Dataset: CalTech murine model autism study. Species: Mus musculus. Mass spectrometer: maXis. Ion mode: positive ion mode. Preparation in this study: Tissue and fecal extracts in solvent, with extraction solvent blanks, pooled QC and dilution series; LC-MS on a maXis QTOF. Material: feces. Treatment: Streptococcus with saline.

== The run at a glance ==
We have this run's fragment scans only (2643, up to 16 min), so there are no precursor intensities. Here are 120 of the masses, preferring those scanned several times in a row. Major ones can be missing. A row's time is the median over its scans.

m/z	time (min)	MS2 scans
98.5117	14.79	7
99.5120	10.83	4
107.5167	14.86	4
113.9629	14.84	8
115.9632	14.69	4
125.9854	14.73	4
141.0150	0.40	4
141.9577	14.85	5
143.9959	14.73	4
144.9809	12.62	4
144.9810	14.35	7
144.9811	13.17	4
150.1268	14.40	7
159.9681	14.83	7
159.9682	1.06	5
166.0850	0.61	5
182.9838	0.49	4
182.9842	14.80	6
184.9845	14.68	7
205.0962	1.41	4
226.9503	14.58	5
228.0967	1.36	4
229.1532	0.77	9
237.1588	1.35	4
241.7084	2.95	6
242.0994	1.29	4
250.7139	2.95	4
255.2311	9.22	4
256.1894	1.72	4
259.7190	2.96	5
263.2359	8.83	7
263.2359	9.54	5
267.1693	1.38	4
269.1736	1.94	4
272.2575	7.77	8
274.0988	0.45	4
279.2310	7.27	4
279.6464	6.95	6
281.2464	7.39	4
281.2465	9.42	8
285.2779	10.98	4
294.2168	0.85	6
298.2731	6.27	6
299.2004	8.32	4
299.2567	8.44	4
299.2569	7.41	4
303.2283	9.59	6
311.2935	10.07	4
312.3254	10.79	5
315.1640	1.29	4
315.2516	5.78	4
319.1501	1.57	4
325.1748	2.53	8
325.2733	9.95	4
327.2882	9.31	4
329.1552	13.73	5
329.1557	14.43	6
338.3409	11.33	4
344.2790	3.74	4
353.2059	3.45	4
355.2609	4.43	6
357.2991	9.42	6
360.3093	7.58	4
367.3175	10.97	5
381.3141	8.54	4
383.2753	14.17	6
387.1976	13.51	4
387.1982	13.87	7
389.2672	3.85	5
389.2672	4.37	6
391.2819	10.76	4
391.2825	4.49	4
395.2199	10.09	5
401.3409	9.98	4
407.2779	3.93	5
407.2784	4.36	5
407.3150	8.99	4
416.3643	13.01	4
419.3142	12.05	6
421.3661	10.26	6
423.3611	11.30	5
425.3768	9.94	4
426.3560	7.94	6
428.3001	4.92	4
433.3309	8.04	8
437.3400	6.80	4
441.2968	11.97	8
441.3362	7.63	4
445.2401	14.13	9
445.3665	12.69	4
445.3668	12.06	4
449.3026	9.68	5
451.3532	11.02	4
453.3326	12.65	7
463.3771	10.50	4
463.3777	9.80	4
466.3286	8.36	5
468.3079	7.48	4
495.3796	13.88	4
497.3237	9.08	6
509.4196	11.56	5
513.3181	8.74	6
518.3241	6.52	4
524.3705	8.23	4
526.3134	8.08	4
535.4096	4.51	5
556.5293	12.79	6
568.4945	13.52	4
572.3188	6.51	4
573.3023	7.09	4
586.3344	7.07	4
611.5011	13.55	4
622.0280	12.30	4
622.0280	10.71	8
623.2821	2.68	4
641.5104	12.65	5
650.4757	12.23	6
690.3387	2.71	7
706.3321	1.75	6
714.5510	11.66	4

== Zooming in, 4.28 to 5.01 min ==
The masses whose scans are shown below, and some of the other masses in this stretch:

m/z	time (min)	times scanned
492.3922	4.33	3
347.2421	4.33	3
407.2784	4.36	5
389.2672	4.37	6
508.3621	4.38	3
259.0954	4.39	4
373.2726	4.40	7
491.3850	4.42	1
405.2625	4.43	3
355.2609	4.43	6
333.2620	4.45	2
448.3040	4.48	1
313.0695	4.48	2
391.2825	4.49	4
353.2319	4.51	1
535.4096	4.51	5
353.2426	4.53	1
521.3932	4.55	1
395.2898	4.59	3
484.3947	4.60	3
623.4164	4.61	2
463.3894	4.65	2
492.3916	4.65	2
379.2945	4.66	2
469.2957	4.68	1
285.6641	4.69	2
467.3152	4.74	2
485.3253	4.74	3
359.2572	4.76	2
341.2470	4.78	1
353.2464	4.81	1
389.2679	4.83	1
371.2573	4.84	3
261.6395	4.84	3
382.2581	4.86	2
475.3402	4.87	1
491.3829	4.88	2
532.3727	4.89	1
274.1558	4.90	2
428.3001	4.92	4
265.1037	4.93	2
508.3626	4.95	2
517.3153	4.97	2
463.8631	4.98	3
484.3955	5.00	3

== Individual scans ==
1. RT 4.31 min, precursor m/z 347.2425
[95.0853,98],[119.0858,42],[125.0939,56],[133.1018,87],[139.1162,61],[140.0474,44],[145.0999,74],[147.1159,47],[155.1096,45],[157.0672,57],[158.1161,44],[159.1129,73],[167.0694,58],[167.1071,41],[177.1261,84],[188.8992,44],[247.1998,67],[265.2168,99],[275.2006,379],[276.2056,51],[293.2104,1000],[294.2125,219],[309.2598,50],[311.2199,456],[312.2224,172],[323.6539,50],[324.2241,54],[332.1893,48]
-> C18H35O6+; most likely C18H34O6 as [M+H]+. No structure assigned. Estimated probability 0.95. Class: Fatty Acyls.
Peak formulas, by exact mass: 95.0853 = C7H11+; 119.0858 = C9H11+; 145.0999 = C11H13+; 147.1159 = C11H15+; 167.0694 = C9H11O3+; 177.1261 = C12H17O+; 275.2006 = C18H27O2+; 293.2104 = C18H29O3+ (loss of 3 H2O); 311.2199 = C18H31O4+ (loss of 2 H2O)
Structure candidates for C18H34O6 [M+H]+, most likely first: 46% Phloionic acid, O=C(O)CCCCCCCC(O)C(O)CCCCCCCC(=O)O; 3% 13-(2,3-dihydroxycyclopentyl)-6,7-dihydroxytridecanoic acid, O=C(O)CCCCC(O)C(O)CCCCCCC1CCC(O)C1O; 51% none of these

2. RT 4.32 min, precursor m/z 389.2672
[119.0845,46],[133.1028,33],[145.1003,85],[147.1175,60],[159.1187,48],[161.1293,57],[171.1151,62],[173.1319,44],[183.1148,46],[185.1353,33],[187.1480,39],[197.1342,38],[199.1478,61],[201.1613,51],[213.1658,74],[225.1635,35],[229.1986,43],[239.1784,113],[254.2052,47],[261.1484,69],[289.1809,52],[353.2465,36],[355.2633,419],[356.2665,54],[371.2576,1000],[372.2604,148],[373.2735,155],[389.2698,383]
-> Level 3: related to the [M+H-2H2O]+ ion of cholic acid, CC(CCC(=O)O)C1CCC2C3C(O)CC4CC(O)CCC4(C)C3CC(O)C12C, with +O (+15.9949 Da). Ion formula C24H37O4+. The scaffold is a hypothesis.
Peak formulas, by exact mass: 119.0845 = C9H11+; 145.1003 = C11H13+; 171.1151 = C13H15+; 173.1319 = C13H17+; 187.1480 = C14H19+; 199.1478 = C15H19+; 225.1635 = C17H21+; 239.1784 = C18H23+; 261.1484 = C16H21O3+; 353.2465 = C24H33O2+ (loss of 2 H2O); 371.2576 = C24H35O3+ (loss of H2O); 389.2698 = C24H37O4+ (precursor)

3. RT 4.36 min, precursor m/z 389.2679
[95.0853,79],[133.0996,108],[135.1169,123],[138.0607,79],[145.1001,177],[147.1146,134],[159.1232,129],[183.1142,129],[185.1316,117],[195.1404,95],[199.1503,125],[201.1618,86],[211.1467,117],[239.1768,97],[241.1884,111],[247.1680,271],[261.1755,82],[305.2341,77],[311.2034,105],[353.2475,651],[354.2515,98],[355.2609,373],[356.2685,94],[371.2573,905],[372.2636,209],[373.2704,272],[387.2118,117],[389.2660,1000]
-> The ion is C24H37O4+. Estimated probability 1.00. Class: Steroids and steroid derivatives. Possibly formed in the source.
Peak formulas, by exact mass: 95.0853 = C7H11+; 133.0996 = C10H13+; 135.1169 = C10H15+; 145.1001 = C11H13+; 185.1316 = C14H17+; 201.1618 = C15H21+; 211.1467 = C16H19+; 239.1768 = C18H23+; 247.1680 = C16H23O2+; 353.2475 = C24H33O2+ (loss of 2 H2O); 371.2573 = C24H35O3+ (loss of H2O); 372.2636 = C24H36O3+•; 389.2660 = C24H37O4+ (precursor)

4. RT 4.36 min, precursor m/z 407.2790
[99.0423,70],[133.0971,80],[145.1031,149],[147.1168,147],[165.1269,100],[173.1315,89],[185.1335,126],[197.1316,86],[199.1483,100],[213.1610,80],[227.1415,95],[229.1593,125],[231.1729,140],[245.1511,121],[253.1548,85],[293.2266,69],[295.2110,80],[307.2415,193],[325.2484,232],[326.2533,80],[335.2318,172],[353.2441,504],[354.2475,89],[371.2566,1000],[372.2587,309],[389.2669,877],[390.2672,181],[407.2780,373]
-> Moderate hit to 3-alpha-7-beta-12-keto, CC(CCC(=O)O)C1CCC2C3C(O)CC4CC(O)CCC4(C)C3CC(=O)C12C; C24H38O5 as [M+H]+. The formula is firmer than the structure. (Lipids and lipid-like molecules > Steroids and steroid derivatives).
Peak formulas, by exact mass: 147.1168 = C11H15+; 173.1315 = C13H17+; 197.1316 = C15H17+; 199.1483 = C15H19+; 231.1729 = C16H23O+; 245.1511 = C16H21O2+; 307.2415 = C23H31+; 353.2441 = C24H33O2+ (loss of 3 H2O); 371.2566 = C24H35O3+ (loss of 2 H2O); 389.2669 = C24H37O4+ (loss of H2O); 407.2780 = C24H39O5+ (precursor)

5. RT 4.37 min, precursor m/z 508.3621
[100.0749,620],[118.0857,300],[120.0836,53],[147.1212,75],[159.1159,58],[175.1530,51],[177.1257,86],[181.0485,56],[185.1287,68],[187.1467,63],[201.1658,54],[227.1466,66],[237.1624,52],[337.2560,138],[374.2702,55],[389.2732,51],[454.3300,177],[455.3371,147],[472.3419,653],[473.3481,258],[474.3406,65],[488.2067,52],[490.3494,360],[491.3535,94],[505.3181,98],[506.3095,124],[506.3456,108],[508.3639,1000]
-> C29H50NO6+; most likely C29H49NO6 as [M+H]+. No structure assigned. Estimated probability 0.84. Class: Steroids and steroid derivatives.
Peak formulas, by exact mass: 100.0749 = C5H10NO+; 118.0857 = C5H12NO2+; 159.1159 = C12H15+; 177.1257 = C12H17O+; 181.0485 = C9H9O4+; 187.1467 = C14H19+; 237.1624 = C18H21+; 337.2560 = C17H37O6+; 454.3300 = C29H44NO3+ (loss of 3 H2O); 472.3419 = C29H46NO4+ (loss of 2 H2O); 490.3494 = C29H48NO5+ (loss of H2O); 508.3639 = C29H50NO6+ (precursor)

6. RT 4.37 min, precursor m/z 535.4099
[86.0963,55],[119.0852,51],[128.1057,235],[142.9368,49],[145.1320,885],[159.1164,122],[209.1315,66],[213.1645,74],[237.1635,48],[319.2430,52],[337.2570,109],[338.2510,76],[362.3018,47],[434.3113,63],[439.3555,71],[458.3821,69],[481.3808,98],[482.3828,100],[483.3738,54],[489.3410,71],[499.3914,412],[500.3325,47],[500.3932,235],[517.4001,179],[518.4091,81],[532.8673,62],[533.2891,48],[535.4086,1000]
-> C31H55N2O5+; most likely C31H54N2O5 as [M+H]+. No structure assigned. Estimated probability 0.92. Class: Steroids and steroid derivatives.
Peak formulas, by exact mass: 86.0963 = C5H12N+; 119.0852 = C9H11+; 128.1057 = C7H14NO+; 145.1320 = C7H17N2O+; 159.1164 = C12H15+; 209.1315 = C16H17+; 237.1635 = C18H21+; 362.3018 = C23H40NO2+; 439.3555 = C30H47O2+; 458.3821 = C26H52NO5+ (loss of C5H3N); 482.3828 = C28H52NO5+ (loss of C3H3N); 500.3932 = C31H52N2O3+•; 517.4001 = C31H53N2O4+ (loss of H2O); 535.4086 = C31H55N2O5+ (precursor)
Structure candidates for C31H54N2O5 [M+H]+, most likely first: 16% CC(=O)NCCCCCNC(=O)CCC(C)C1CCC2C3C(O)C(O)C4CC(O)CCC4(C)C3CCC12C (in silico); 84% none of these

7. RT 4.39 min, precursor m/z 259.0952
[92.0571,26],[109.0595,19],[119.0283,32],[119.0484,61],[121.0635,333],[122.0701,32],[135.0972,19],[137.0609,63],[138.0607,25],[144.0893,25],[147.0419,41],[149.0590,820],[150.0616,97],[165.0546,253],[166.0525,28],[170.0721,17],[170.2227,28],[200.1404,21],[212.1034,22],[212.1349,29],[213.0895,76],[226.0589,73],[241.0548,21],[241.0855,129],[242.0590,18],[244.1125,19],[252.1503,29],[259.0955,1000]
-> [M+H]+ of C15H14O4: O-Desmethylangolensin, CC(C(=O)c1ccc(O)cc1O)c1ccc(O)cc1. Estimated probability 0.94. Class: Stilbenes.
Peak formulas, by exact mass: 119.0484 = C8H7O+; 121.0635 = C8H9O+ (piece *C(C)c1ccc(O)cc1); 149.0590 = C9H9O2+ (piece *C(=O)C(C)c1ccc(O)cc1); 165.0546 = C9H9O3+ (piece *C(C)C(=O)c1ccc(O)cc1O); 213.0895 = C14H13O2+ (loss of CH2O2); 241.0855 = C15H13O3+ (loss of H2O); 259.0955 = C15H15O4+ (precursor)
Structure candidates for C15H14O4 [M+H]+, most likely first: 94% O-Desmethylangolensin, CC(C(=O)c1ccc(O)cc1O)c1ccc(O)cc1; 6% none of these

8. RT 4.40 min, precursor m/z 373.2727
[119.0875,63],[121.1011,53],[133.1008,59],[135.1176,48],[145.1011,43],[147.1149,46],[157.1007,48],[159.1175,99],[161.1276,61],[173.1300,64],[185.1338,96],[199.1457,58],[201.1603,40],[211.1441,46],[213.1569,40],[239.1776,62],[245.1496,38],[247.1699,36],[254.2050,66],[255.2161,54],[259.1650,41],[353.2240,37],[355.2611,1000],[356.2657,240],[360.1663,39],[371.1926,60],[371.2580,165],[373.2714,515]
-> The ion is C24H37O3+. Estimated probability 1.00. Class: Steroids and steroid derivatives.
Peak formulas, by exact mass: 121.1011 = C9H13+; 133.1008 = C10H13+; 145.1011 = C11H13+; 157.1007 = C12H13+; 239.1776 = C18H23+; 355.2611 = C24H35O2+ (loss of H2O); 373.2714 = C24H37O3+ (precursor)

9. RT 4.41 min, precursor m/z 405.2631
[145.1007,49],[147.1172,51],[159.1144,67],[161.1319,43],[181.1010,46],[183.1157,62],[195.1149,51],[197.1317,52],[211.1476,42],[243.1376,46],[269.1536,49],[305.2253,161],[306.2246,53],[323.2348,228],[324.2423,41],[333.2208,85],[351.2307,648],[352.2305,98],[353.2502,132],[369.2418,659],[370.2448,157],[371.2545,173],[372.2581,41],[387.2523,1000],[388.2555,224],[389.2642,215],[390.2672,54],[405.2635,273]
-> [M+H]+ of C24H36O5. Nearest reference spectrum 3a-7,12-diketo-cholanic-acid, CC(CCC(=O)O)C1CCC2C3C(=O)CC4CC(O)CCC4(C)C3CC(=O)C12C; the fit is partial, so an isomer is as likely. Class: Steroids and steroid derivatives.
Peak formulas, by exact mass: 195.1149 = C15H15+; 197.1317 = C15H17+; 211.1476 = C16H19+; 243.1376 = C16H19O2+; 305.2253 = C23H29+; 323.2348 = C23H31O+; 333.2208 = C24H29O+; 351.2307 = C24H31O2+ (loss of 3 H2O); 369.2418 = C24H33O3+ (loss of 2 H2O); 387.2523 = C24H35O4+ (loss of H2O); 405.2635 = C24H37O5+ (precursor)

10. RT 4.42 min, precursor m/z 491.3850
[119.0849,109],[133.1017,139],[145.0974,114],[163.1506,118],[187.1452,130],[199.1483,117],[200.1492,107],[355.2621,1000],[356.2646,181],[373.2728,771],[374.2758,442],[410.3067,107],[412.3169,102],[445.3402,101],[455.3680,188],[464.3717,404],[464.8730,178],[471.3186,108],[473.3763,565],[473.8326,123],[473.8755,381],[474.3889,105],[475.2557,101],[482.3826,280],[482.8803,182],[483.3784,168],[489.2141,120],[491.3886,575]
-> Losses from the precursor: HCN to 464.3717. By mass alone: 119.0849 C9H11+.

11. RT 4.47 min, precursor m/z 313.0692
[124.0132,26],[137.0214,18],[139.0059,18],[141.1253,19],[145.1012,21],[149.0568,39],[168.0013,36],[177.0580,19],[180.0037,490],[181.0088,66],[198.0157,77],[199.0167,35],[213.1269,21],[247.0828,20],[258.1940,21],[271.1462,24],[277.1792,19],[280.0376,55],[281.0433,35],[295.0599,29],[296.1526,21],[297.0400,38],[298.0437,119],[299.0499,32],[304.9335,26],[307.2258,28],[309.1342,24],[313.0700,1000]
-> The ion is C17H13O6+. This scan alone may not settle the call. Estimated probability 0.91.
Peak formulas, by exact mass: 198.0157 = C8H6O6+•; 281.0433 = C16H9O5+ (loss of CH4O); 295.0599 = C17H11O5+ (loss of H2O); 313.0700 = C17H13O6+ (precursor)
Structure candidates for C17H12O6 [M+H]+, most likely first: 17% Betavulgarin, COc1c2c(cc3occ(-c4ccccc4O)c(=O)c13)OCO2; 7% COc1ccc(-c2coc3cc(C(=O)O)cc(O)c3c2=O)cc1; 5% Irisone A, COc1ccccc1-c1coc2cc3c(c(O)c2c1=O)OCO3; 3% Irisolone, COc1c2c(cc3occ(-c4ccc(O)cc4)c(=O)c13)OCO2; 68% none of these

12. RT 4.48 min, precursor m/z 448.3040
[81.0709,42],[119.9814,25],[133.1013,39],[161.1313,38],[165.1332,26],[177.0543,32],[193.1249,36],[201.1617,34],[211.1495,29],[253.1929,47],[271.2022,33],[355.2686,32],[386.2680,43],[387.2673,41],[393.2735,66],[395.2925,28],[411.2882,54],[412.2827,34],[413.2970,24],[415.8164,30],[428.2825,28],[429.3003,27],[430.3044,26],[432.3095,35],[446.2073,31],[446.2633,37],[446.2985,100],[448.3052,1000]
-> Best ion formula, uncertain: C26H42NO5+.

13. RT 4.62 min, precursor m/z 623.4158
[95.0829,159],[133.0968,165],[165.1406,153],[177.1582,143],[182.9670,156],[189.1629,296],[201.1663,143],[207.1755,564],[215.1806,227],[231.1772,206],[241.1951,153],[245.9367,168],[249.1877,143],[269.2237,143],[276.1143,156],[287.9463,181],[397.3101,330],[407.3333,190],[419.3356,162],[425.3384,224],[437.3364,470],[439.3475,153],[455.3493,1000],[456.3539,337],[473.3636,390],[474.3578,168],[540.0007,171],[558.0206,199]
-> Best ion formula, uncertain: C35H59O9+.

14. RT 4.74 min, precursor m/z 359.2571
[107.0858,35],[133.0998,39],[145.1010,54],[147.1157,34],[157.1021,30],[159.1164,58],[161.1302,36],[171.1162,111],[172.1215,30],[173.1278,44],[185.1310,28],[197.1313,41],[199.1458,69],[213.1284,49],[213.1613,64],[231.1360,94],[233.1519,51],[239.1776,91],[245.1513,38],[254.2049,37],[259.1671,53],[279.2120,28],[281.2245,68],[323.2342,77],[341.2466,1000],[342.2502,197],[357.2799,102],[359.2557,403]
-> [M+H-2H2O]+ of C23H38O5; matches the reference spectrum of C1C(O)CCC2(C)C1CC(O)C1C2CC(O)C2(C)C(C(C)CC(=O)O)CCC12.
Peak formulas, by exact mass: 107.0858 = C8H11+; 133.0998 = C10H13+; 145.1010 = C11H13+; 147.1157 = C11H15+; 159.1164 = C12H15+; 171.1162 = C13H15+; 185.1310 = C14H17+; 197.1313 = C15H17+; 231.1360 = C15H19O2+; 233.1519 = C15H21O2+; 239.1776 = C18H23+; 245.1513 = C16H21O2+; 259.1671 = C17H23O2+; 281.2245 = C21H29+ (loss of C2H6O3); 323.2342 = C23H31O+ (loss of 2 H2O); 341.2466 = C23H33O2+ (loss of H2O); 359.2557 = C23H35O3+ (precursor)

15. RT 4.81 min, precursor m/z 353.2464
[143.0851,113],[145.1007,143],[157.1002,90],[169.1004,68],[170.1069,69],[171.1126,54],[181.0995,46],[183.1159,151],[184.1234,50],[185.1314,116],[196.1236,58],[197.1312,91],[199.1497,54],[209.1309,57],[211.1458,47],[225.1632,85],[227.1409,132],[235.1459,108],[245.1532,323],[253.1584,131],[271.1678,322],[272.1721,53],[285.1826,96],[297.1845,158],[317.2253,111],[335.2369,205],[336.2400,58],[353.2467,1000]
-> The ion is C24H33O2+. Estimated probability 1.00. Class: Steroids and steroid derivatives. Possibly formed in the source.
Peak formulas, by exact mass: 143.0851 = C11H11+; 145.1007 = C11H13+; 157.1002 = C12H13+; 169.1004 = C13H13+; 181.0995 = C14H13+; 183.1159 = C14H15+; 184.1234 = C14H16+•; 185.1314 = C14H17+; 196.1236 = C15H16+•; 197.1312 = C15H17+; 209.1309 = C16H17+; 211.1458 = C16H19+; 225.1632 = C17H21+; 227.1409 = C16H19O+; 235.1459 = C18H19+; 245.1532 = C16H21O2+; 253.1584 = C18H21O+; 271.1678 = C18H23O2+ (loss of C6H10); 285.1826 = C19H25O2+ (loss of C5H8); 297.1845 = C20H25O2+ (loss of C4H8); 317.2253 = C24H29+ (loss of 2 H2O); 335.2369 = C24H31O+ (loss of H2O); 353.2467 = C24H33O2+ (precursor)

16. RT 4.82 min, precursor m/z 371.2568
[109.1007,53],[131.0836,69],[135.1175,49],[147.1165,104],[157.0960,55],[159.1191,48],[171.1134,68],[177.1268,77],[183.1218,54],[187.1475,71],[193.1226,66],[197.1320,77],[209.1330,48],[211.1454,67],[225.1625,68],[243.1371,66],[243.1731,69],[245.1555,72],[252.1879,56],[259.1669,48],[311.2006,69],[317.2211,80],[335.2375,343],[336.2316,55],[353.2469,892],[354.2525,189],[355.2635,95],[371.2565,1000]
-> The ion is C24H35O3+. Estimated probability 1.00.
Peak formulas, by exact mass: 109.1007 = C8H13+; 147.1165 = C11H15+; 177.1268 = C12H17O+; 187.1475 = C14H19+; 197.1320 = C15H17+; 225.1625 = C17H21+; 243.1371 = C16H19O2+; 243.1731 = C17H23O+; 259.1669 = C17H23O2+; 311.2006 = C21H27O2+ (loss of C3H8O); 353.2469 = C24H33O2+ (loss of H2O); 371.2565 = C24H35O3+ (precursor)

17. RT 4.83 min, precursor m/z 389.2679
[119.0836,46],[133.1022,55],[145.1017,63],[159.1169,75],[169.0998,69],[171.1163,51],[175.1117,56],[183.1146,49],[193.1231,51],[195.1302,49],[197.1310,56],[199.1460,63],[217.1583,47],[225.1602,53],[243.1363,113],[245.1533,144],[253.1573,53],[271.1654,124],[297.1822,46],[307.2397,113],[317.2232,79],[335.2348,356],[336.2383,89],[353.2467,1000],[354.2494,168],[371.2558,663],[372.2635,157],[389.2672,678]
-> The ion is C24H37O4+. Estimated probability 1.00. Class: Steroids and steroid derivatives.
Peak formulas, by exact mass: 159.1169 = C12H15+; 169.0998 = C13H13+; 171.1163 = C13H15+; 175.1117 = C12H15O+; 197.1310 = C15H17+; 199.1460 = C15H19+; 217.1583 = C15H21O+; 243.1363 = C16H19O2+; 245.1533 = C16H21O2+; 307.2397 = C23H31+; 317.2232 = C24H29+; 335.2348 = C24H31O+ (loss of 3 H2O); 353.2467 = C24H33O2+ (loss of 2 H2O); 371.2558 = C24H35O3+ (loss of H2O); 372.2635 = C24H36O3+•; 389.2672 = C24H37O4+ (precursor)

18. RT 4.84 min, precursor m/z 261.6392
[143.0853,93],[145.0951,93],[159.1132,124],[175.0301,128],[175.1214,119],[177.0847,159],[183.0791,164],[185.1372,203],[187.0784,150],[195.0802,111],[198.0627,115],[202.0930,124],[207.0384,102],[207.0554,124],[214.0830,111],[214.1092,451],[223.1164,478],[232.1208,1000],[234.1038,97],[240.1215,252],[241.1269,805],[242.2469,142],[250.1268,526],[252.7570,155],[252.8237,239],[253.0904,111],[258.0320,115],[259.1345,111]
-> Unassigned.

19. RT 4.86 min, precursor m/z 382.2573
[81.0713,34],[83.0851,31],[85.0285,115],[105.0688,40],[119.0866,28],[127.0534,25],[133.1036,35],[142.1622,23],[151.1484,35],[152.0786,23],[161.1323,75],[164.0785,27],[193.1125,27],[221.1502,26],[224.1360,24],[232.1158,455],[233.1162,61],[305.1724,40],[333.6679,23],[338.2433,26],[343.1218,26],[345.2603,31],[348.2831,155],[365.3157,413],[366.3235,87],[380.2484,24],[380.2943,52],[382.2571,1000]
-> By mass alone: 161.1323 C12H17+, 127.0534 C10H7+, 105.0688 C8H9+, 85.0285 C4H5O2+, 83.0851 C6H11+.

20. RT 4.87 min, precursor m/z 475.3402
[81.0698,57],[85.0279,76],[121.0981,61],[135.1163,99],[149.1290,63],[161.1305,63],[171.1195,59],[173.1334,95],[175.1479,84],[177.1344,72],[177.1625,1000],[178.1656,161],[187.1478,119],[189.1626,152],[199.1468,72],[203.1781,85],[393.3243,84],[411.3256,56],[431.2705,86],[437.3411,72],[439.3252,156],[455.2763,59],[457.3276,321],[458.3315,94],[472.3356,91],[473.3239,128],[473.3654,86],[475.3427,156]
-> C29H47O5+; most likely C29H46O5 as [M+H]+. No structure assigned. Estimated probability 0.90.
Peak formulas, by exact mass: 81.0698 = C6H9+; 85.0279 = C4H5O2+; 135.1163 = C10H15+; 175.1479 = C13H19+; 177.1625 = C13H21+; 187.1478 = C14H19+; 189.1626 = C14H21+; 199.1468 = C15H19+; 203.1781 = C15H23+; 411.3256 = C28H43O2+ (loss of CH2O2 + H2O); 457.3276 = C29H45O4+ (loss of H2O); 475.3427 = C29H47O5+ (precursor)

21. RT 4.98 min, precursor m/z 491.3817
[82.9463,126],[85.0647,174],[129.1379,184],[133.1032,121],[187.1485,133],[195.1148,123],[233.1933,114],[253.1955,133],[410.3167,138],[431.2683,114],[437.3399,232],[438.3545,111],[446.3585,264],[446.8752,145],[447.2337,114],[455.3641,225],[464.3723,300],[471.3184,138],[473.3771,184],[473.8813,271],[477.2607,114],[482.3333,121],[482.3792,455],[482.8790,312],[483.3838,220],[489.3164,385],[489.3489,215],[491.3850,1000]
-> Losses from the precursor: CH3NO to 446.3585. By mass alone: 129.1379 C7H17N2+, 85.0647 C5H9O+.

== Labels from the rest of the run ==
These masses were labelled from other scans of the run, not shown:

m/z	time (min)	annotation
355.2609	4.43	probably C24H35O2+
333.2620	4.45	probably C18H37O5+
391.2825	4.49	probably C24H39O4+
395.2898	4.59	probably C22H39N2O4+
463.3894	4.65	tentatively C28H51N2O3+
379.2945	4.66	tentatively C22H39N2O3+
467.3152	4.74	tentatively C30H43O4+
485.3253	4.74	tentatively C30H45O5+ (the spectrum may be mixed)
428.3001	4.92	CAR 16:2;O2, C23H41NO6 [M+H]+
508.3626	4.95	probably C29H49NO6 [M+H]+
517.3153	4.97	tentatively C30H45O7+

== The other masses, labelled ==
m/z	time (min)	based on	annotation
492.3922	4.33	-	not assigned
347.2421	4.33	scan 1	probably C18H34O6 [M+H]+
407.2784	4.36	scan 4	tentatively 3-alpha-7-beta-12-keto or an isomer, C24H38O5 [M+H]+
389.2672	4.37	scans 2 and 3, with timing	probably [M+H-H2O]+ of the molecule that gives 407.2784 (tentatively 3-alpha-7-beta-12-keto or an isomer)
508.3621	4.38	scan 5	probably C29H49NO6 [M+H]+
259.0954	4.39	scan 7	O-Desmethylangolensin, C15H14O4 [M+H]+
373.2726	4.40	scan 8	C24H37O3+
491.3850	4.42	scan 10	not assigned
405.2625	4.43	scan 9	tentatively 3a-7,12-diketo-cholanic-acid or an isomer, C24H36O5 [M+H]+
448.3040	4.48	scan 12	tentatively C26H42NO5+
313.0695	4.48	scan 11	probably C17H13O6+
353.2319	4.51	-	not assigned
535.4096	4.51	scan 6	probably C31H54N2O5 [M+H]+
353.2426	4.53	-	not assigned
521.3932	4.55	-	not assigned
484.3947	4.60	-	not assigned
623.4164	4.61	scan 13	tentatively C35H59O9+
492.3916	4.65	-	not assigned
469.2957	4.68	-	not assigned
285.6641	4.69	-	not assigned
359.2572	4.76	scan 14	putatively CC(CC(=O)O)C1CCC2C3C(O)CC4CC(O)CCC4(C)C3CC(O)C12C, C23H38O5 [M+H-2H2O]+
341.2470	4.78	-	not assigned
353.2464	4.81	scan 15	C24H33O2+
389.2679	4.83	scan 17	C24H37O4+
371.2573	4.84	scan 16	C24H35O3+
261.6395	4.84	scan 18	not assigned
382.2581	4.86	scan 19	not assigned
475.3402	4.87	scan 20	probably C29H46O5 [M+H]+
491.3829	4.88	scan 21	not assigned
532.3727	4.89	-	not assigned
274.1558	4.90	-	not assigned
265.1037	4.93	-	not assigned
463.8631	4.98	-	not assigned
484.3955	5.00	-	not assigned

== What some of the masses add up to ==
- At 4.36 min, 2 masses probably come from one molecule, tentatively 3-alpha-7-beta-12-keto or an isomer (C24H38O5): 407.2784 [M+H]+ and 389.2672 [M+H-H2O]+.